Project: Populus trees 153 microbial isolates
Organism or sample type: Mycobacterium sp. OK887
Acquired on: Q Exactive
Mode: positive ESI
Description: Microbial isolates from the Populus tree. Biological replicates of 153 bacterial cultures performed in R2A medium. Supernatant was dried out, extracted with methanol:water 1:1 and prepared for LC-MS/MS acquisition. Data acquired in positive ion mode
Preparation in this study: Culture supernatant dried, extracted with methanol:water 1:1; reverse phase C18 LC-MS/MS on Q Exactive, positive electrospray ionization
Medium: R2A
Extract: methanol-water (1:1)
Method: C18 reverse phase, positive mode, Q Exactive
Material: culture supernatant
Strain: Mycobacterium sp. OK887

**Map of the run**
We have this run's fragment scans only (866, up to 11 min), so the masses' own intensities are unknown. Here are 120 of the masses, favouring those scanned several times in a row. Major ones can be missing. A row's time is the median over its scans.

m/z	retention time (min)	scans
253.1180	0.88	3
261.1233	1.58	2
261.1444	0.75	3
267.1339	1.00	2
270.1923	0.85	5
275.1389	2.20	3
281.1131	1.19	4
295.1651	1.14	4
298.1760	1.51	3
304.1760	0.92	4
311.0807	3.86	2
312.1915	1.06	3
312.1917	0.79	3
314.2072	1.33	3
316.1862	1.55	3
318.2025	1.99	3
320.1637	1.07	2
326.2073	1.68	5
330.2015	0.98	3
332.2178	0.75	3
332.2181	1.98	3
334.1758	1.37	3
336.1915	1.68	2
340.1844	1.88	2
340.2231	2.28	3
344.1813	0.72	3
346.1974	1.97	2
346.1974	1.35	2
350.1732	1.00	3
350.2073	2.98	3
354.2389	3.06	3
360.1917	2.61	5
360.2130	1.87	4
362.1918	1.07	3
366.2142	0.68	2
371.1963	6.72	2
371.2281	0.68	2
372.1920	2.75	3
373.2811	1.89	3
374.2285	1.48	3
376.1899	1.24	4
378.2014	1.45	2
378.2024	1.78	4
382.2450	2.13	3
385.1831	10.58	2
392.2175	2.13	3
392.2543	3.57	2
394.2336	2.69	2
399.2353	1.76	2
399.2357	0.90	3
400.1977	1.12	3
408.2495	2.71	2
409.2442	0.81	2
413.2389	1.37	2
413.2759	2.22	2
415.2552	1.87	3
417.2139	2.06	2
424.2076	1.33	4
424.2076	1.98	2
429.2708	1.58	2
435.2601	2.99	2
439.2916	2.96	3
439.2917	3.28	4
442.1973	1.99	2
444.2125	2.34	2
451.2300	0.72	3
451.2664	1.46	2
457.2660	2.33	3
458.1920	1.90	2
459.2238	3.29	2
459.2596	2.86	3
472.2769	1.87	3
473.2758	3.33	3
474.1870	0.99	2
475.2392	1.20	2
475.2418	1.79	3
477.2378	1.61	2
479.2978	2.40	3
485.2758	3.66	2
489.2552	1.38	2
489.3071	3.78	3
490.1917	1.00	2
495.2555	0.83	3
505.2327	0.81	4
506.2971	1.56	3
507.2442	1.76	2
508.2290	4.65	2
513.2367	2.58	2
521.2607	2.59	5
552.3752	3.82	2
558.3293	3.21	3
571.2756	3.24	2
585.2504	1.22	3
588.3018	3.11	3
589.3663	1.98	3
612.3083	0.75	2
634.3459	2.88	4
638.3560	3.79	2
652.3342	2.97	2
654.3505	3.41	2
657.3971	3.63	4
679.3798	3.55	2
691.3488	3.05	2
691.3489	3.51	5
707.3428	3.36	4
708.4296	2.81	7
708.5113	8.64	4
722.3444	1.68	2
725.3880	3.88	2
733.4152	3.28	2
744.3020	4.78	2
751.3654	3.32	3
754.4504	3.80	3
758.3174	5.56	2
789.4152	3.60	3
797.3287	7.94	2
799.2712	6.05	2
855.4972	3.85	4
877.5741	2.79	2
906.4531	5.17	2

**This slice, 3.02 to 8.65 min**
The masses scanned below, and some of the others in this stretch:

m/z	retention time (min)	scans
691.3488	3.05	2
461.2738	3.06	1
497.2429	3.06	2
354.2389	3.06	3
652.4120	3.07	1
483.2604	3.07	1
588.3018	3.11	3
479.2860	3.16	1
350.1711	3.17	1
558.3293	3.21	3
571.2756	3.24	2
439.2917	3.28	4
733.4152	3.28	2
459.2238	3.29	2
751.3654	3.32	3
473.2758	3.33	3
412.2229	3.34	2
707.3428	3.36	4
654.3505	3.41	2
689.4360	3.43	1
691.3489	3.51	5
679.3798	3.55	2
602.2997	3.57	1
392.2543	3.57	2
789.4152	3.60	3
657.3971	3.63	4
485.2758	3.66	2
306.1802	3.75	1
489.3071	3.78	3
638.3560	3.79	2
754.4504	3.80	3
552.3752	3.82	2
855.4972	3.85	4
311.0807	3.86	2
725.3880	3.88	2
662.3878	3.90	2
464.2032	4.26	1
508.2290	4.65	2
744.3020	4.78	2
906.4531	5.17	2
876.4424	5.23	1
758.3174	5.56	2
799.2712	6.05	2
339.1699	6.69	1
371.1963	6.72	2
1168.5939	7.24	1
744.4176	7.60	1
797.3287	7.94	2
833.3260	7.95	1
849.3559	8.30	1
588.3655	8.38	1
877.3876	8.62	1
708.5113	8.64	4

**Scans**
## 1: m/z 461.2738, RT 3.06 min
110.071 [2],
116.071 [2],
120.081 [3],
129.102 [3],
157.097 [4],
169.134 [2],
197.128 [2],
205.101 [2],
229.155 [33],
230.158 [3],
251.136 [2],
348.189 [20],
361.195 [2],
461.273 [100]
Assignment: Likely formula C22H38N4O5 ([M+Na]+, ion C22H38N4NaO5+). Class: Polypeptides. Another ion of the same compound would help confirm this.
Assigned peaks:
461.273 C22H38N4NaO5+ (precursor)
348.189 C16H27N3NaO4+
251.136 C11H20N2NaO3+
229.155 C11H21N2O3+
205.101 C16H13+
197.128 C10H17N2O2+
169.134 C9H17N2O+
157.097 C7H13N2O2+
116.071 C5H10NO2+
110.071 C5H8N3+

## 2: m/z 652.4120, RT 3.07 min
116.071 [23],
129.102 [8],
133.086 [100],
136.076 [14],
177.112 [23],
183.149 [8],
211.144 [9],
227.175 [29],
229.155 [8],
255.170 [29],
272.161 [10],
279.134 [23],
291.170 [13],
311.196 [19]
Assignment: Ion formula C28H62NO15+; adduct and structure open. Class: Organooxygen compounds.
Assigned peaks:
177.112 C8H17O4+
133.086 C6H13O3+

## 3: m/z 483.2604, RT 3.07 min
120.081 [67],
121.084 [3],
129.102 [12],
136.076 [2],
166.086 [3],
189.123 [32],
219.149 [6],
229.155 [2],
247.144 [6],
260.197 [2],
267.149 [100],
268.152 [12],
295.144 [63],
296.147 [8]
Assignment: Likely formula C26H34N4O5 ([M+H]+, ion C26H35N4O5+). Class: Polypeptides.
Assigned peaks:
295.144 C18H19N2O2+
267.149 C17H19N2O+
247.144 C14H19N2O2+
219.149 C13H19N2O+
189.123 C8H17N2O3+
Possible structures for C26H34N4O5 [M+H]+ (probability):
CC(NC(=O)C(NC(=O)C(Cc1ccccc1)NC(=O)C(N)Cc1ccccc1)C(C)C)C(=O)O (in silico): 0.14
not listed: 0.86

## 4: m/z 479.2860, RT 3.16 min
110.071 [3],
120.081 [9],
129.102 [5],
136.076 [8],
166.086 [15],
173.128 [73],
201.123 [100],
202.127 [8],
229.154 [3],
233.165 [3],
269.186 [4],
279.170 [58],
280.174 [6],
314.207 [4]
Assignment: Likely formula C24H38N4O6 ([M+H]+, ion C24H39N4O6+). Class: Polypeptides.
Assigned peaks:
314.207 C15H28N3O4+
279.170 C15H23N2O3+
269.186 C14H25N2O3+
201.123 C9H17N2O3+
173.128 C8H17N2O2+
166.086 C9H12NO2+
136.076 C8H10NO+

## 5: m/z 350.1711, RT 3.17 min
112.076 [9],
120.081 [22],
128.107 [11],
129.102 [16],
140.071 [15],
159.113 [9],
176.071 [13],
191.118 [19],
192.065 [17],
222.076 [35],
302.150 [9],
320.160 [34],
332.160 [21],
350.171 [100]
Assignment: Likely formula C17H23N3O5 ([M+H]+, ion C17H24N3O5+).
Assigned peaks:
350.171 C17H24N3O5+ (precursor)
332.160 C17H22N3O4+ loss of H2O
320.160 C16H22N3O4+ loss of CH2O
302.150 C16H20N3O3+ loss of CH4O2
222.076 C11H12NO4+
192.065 C10H10NO3+
191.118 C11H15N2O+
176.071 C10H10NO2+
159.113 C7H15N2O2+
140.071 C7H10NO2+
128.107 C7H14NO+
112.076 C6H10NO+

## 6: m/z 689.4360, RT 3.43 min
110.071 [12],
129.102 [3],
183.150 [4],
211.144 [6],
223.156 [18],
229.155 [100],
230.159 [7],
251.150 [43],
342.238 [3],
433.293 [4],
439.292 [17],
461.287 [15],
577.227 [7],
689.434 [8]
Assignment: Tentatively CC(C)CC(NC(=O)C1CCCN1C(=O)C(CC(C)C)NC(=O)C1CCCN1C(=O)C(CC(C)C)NC(=O)C(N)Cc1cnc[nH]1)C(=O)O or a related isomer (C34H56N8O7, [M+H]+).
Assigned peaks:
689.434 C34H57N8O7+ (precursor)
461.287 C23H37N6O4+
251.150 C12H19N4O2+
229.155 C11H21N2O3+
223.156 C11H19N4O+
211.144 C11H19N2O2+
110.071 C5H8N3+
Possible structures for C34H56N8O7 [M+H]+ (probability):
CC(C)CC(NC(=O)C1CCCN1C(=O)C(CC(C)C)NC(=O)C1CCCN1C(=O)C(CC(C)C)NC(=O)C(N)Cc1cnc[nH]1)C(=O)O: 0.31
CC(C)CC(N)C(=O)NC(Cc1cnc[nH]1)C(=O)NC(CC(C)C)C(=O)N1CCCC1C(=O)NC(CC(C)C)C(=O)N1CCCC1C(=O)O: 0.04
not listed: 0.65

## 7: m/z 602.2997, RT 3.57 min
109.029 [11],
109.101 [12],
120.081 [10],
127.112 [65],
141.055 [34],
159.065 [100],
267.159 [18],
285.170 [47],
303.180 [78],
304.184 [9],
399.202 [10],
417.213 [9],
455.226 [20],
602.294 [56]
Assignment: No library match. Formula: undetermined. Low-mass fragments fit 141.055 C7H9O3+, 127.112 C8H15O+, 109.101 C8H13+, 109.029 C6H5O2+.

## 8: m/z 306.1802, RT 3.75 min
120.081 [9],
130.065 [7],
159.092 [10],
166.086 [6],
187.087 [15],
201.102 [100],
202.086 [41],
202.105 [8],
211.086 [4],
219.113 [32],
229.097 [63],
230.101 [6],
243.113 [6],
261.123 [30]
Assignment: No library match. Formula: undetermined. Mass differences fit C2H7N to 261.123. Low-mass fragments fit 159.092 C10H11N2+, 130.065 C9H8N+.

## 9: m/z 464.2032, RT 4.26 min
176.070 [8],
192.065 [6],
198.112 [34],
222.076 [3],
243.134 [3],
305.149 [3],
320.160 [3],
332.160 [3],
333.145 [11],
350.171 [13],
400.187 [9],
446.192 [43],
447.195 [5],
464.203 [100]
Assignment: Level 4: C22H29N3O8 | [M+H]+.
Assigned peaks:
464.203 C22H30N3O8+ (precursor)
446.192 C22H28N3O7+ loss of H2O
400.187 C21H26N3O5+ loss of CH2O2 + H2O
350.171 C17H24N3O5+
333.145 C17H21N2O5+
332.160 C17H22N3O4+
320.160 C16H22N3O4+
305.149 C16H21N2O4+
243.134 C11H19N2O4+
222.076 C11H12NO4+
198.112 C10H16NO3+
192.065 C10H10NO3+
176.070 C10H10NO2+

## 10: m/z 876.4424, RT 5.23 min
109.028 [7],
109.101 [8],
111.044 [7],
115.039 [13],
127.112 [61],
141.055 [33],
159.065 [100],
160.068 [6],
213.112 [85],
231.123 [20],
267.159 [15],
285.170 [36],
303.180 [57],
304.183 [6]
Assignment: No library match. Formula: undetermined. Low-mass fragments fit 141.055 C7H9O3+, 127.112 C8H15O+, 115.039 C5H7O3+, 111.044 C6H7O2+, 109.101 C8H13+, 109.028 C6H5O2+.

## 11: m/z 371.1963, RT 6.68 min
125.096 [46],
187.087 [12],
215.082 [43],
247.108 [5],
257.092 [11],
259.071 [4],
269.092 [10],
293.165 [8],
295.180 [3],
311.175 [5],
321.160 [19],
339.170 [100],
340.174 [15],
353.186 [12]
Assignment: Likely formula C21H26N2O4 ([M+H]+, ion C21H27N2O4+).
Assigned peaks:
353.186 C21H25N2O3+ loss of H2O
339.170 C20H23N2O3+ loss of CH4O
321.160 C20H21N2O2+
311.175 C19H23N2O2+ loss of C2H4O2
293.165 C19H21N2O+ loss of C2H6O3
269.092 C15H13N2O3+
259.071 C13H11N2O4+
257.092 C14H13N2O3+
247.108 C13H15N2O3+
215.082 C12H11N2O2+
187.087 C11H11N2O+
125.096 C8H13O+

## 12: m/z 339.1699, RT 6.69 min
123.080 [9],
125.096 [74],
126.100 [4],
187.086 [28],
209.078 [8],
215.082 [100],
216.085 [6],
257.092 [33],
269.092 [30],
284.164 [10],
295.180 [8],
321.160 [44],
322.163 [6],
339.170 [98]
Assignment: Ion formula C20H23N2O3+; adduct and structure open.
Assigned peaks:
339.170 C20H23N2O3+ (precursor)
321.160 C20H21N2O2+ loss of H2O
295.180 C19H23N2O+ loss of CO2
284.164 C18H22NO2+ loss of C2HNO
269.092 C15H13N2O3+ loss of C5H10
257.092 C14H13N2O3+ loss of C6H10
215.082 C12H11N2O2+
187.086 C11H11N2O+
125.096 C8H13O+
123.080 C8H11O+

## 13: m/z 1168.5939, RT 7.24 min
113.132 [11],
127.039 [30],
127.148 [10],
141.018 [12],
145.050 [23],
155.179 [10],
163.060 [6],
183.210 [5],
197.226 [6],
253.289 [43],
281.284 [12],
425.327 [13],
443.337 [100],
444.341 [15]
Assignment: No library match. Formula: undetermined. Low-mass fragments fit 155.179 C11H23+, 141.018 C6H5O4+, 127.148 C9H19+, 127.039 C6H7O3+, 113.132 C8H17+.

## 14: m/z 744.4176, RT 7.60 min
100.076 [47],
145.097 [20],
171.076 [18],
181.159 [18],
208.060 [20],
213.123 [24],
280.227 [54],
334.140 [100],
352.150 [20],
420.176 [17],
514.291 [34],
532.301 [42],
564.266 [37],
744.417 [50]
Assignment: Likely formula C38H57N5O10 ([M+H]+, ion C38H58N5O10+). Class: Peptidomimetics.
Assigned peaks:
744.417 C38H58N5O10+ (precursor)
564.266 C26H38N5O9+
532.301 C28H42N3O7+
514.291 C28H40N3O6+
420.176 C20H26N3O7+
352.150 C16H22N3O6+
334.140 C16H20N3O5+
280.227 C17H30NO2+
213.123 C10H17N2O3+
208.060 C10H10NO4+
181.159 C12H21O+
171.076 C7H11N2O3+
145.097 C6H13N2O2+
100.076 C5H10NO+
Possible structures for C38H57N5O10 [M+H]+ (probability):
CCCCCCCCCC=CC(=O)N(O)CCCCC(NC(=O)C1COC(c2ccccc2O)=N1)C(=O)OC(C)CC(=O)NC1CCCCN(O)C1=O (in silico): 0.10
not listed: 0.90

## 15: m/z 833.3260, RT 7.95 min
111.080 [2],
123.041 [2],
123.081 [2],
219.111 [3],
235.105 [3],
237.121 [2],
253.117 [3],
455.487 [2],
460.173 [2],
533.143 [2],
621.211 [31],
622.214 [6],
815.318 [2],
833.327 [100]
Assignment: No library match. Formula: undetermined. Low-mass fragments fit 123.081 C8H11O+, 111.080 C7H11O+.

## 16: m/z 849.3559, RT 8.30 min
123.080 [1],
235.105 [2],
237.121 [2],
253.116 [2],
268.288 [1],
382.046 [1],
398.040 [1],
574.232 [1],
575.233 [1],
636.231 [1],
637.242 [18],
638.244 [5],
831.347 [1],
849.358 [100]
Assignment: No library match. Formula: undetermined. Low-mass fragments fit 123.080 C8H11O+.

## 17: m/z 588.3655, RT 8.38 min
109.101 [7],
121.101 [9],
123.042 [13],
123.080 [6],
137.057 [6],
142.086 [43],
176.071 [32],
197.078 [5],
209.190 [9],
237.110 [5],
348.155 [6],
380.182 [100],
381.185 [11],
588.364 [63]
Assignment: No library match. Formula: undetermined. Low-mass fragments fit 142.086 C7H12NO2+, 121.101 C9H13+, 109.101 C8H13+.

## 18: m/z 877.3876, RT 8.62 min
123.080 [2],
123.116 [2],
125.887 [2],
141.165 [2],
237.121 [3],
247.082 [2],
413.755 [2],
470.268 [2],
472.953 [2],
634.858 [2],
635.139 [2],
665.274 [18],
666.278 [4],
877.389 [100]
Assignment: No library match. Formula: undetermined. Low-mass fragments fit 123.116 C9H15+, 123.080 C8H11O+.

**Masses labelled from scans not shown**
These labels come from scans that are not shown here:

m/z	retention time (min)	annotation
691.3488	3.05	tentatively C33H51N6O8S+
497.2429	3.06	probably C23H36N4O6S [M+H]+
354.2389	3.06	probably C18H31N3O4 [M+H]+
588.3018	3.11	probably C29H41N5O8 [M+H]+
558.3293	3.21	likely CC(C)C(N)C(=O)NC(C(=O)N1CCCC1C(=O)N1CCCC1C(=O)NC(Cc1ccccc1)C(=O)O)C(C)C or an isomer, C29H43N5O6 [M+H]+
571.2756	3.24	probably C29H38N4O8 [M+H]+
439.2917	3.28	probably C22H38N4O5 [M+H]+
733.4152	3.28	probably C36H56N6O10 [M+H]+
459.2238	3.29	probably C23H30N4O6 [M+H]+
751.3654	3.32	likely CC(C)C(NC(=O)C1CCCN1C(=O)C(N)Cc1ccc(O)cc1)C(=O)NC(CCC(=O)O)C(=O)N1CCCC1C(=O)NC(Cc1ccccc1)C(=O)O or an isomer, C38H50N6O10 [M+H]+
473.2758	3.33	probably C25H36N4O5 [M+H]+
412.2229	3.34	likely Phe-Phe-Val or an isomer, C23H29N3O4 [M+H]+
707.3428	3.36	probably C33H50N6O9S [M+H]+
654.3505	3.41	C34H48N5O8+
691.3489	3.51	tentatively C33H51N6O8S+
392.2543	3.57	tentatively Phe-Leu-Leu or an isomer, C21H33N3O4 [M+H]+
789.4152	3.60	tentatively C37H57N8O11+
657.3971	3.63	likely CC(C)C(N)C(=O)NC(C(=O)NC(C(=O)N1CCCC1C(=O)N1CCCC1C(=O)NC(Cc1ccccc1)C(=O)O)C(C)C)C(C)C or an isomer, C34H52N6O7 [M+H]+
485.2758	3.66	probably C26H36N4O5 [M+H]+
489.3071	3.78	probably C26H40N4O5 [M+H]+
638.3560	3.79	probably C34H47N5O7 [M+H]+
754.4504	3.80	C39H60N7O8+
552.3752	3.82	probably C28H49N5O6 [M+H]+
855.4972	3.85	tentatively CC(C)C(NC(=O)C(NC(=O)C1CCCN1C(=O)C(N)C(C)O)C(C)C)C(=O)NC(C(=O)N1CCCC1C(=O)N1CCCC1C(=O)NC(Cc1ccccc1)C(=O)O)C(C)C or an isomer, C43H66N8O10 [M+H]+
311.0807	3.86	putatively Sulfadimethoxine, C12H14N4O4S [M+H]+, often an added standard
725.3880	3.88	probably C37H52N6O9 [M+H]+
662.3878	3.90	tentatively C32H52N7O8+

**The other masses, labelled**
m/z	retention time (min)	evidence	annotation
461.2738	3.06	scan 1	probably C22H38N4O5 [M+Na]+
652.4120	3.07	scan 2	C28H62NO15+
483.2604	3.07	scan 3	probably C26H34N4O5 [M+H]+
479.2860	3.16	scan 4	probably C24H38N4O6 [M+H]+
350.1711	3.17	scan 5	probably C17H23N3O5 [M+H]+
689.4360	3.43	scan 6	tentatively CC(C)CC(NC(=O)C1CCCN1C(=O)C(CC(C)C)NC(=O)C1CCCN1C(=O)C(CC(C)C)NC(=O)C(N)Cc1cnc[nH]1)C(=O)O or an isomer, C34H56N8O7 [M+H]+
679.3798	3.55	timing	probably [M+Na]+ of the molecule that gives 657.3971 (C34H52N6O7)
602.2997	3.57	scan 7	unlabelled
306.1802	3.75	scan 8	unlabelled
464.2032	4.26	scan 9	probably C22H29N3O8 [M+H]+
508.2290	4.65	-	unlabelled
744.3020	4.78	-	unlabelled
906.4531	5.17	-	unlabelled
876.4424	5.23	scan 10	unlabelled
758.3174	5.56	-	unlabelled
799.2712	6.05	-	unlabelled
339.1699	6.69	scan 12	C20H23N2O3+
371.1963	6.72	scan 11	probably C21H26N2O4 [M+H]+
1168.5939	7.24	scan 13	unlabelled
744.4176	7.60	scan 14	probably C38H57N5O10 [M+H]+
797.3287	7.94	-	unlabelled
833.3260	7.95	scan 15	unlabelled
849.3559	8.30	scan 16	unlabelled
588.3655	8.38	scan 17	unlabelled
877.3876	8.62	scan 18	unlabelled
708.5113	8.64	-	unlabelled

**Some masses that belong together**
- At 3.63 min, 2 masses probably come from one molecule, likely CC(C)C(N)C(=O)NC(C(=O)NC(C(=O)N1CCCC1C(=O)N1CCCC1C(=O)NC(Cc1ccccc1)C(=O)O)C(C)C)C(C)C or an isomer (C34H52N6O7): 657.3971 [M+H]+ and 679.3798 [M+Na]+.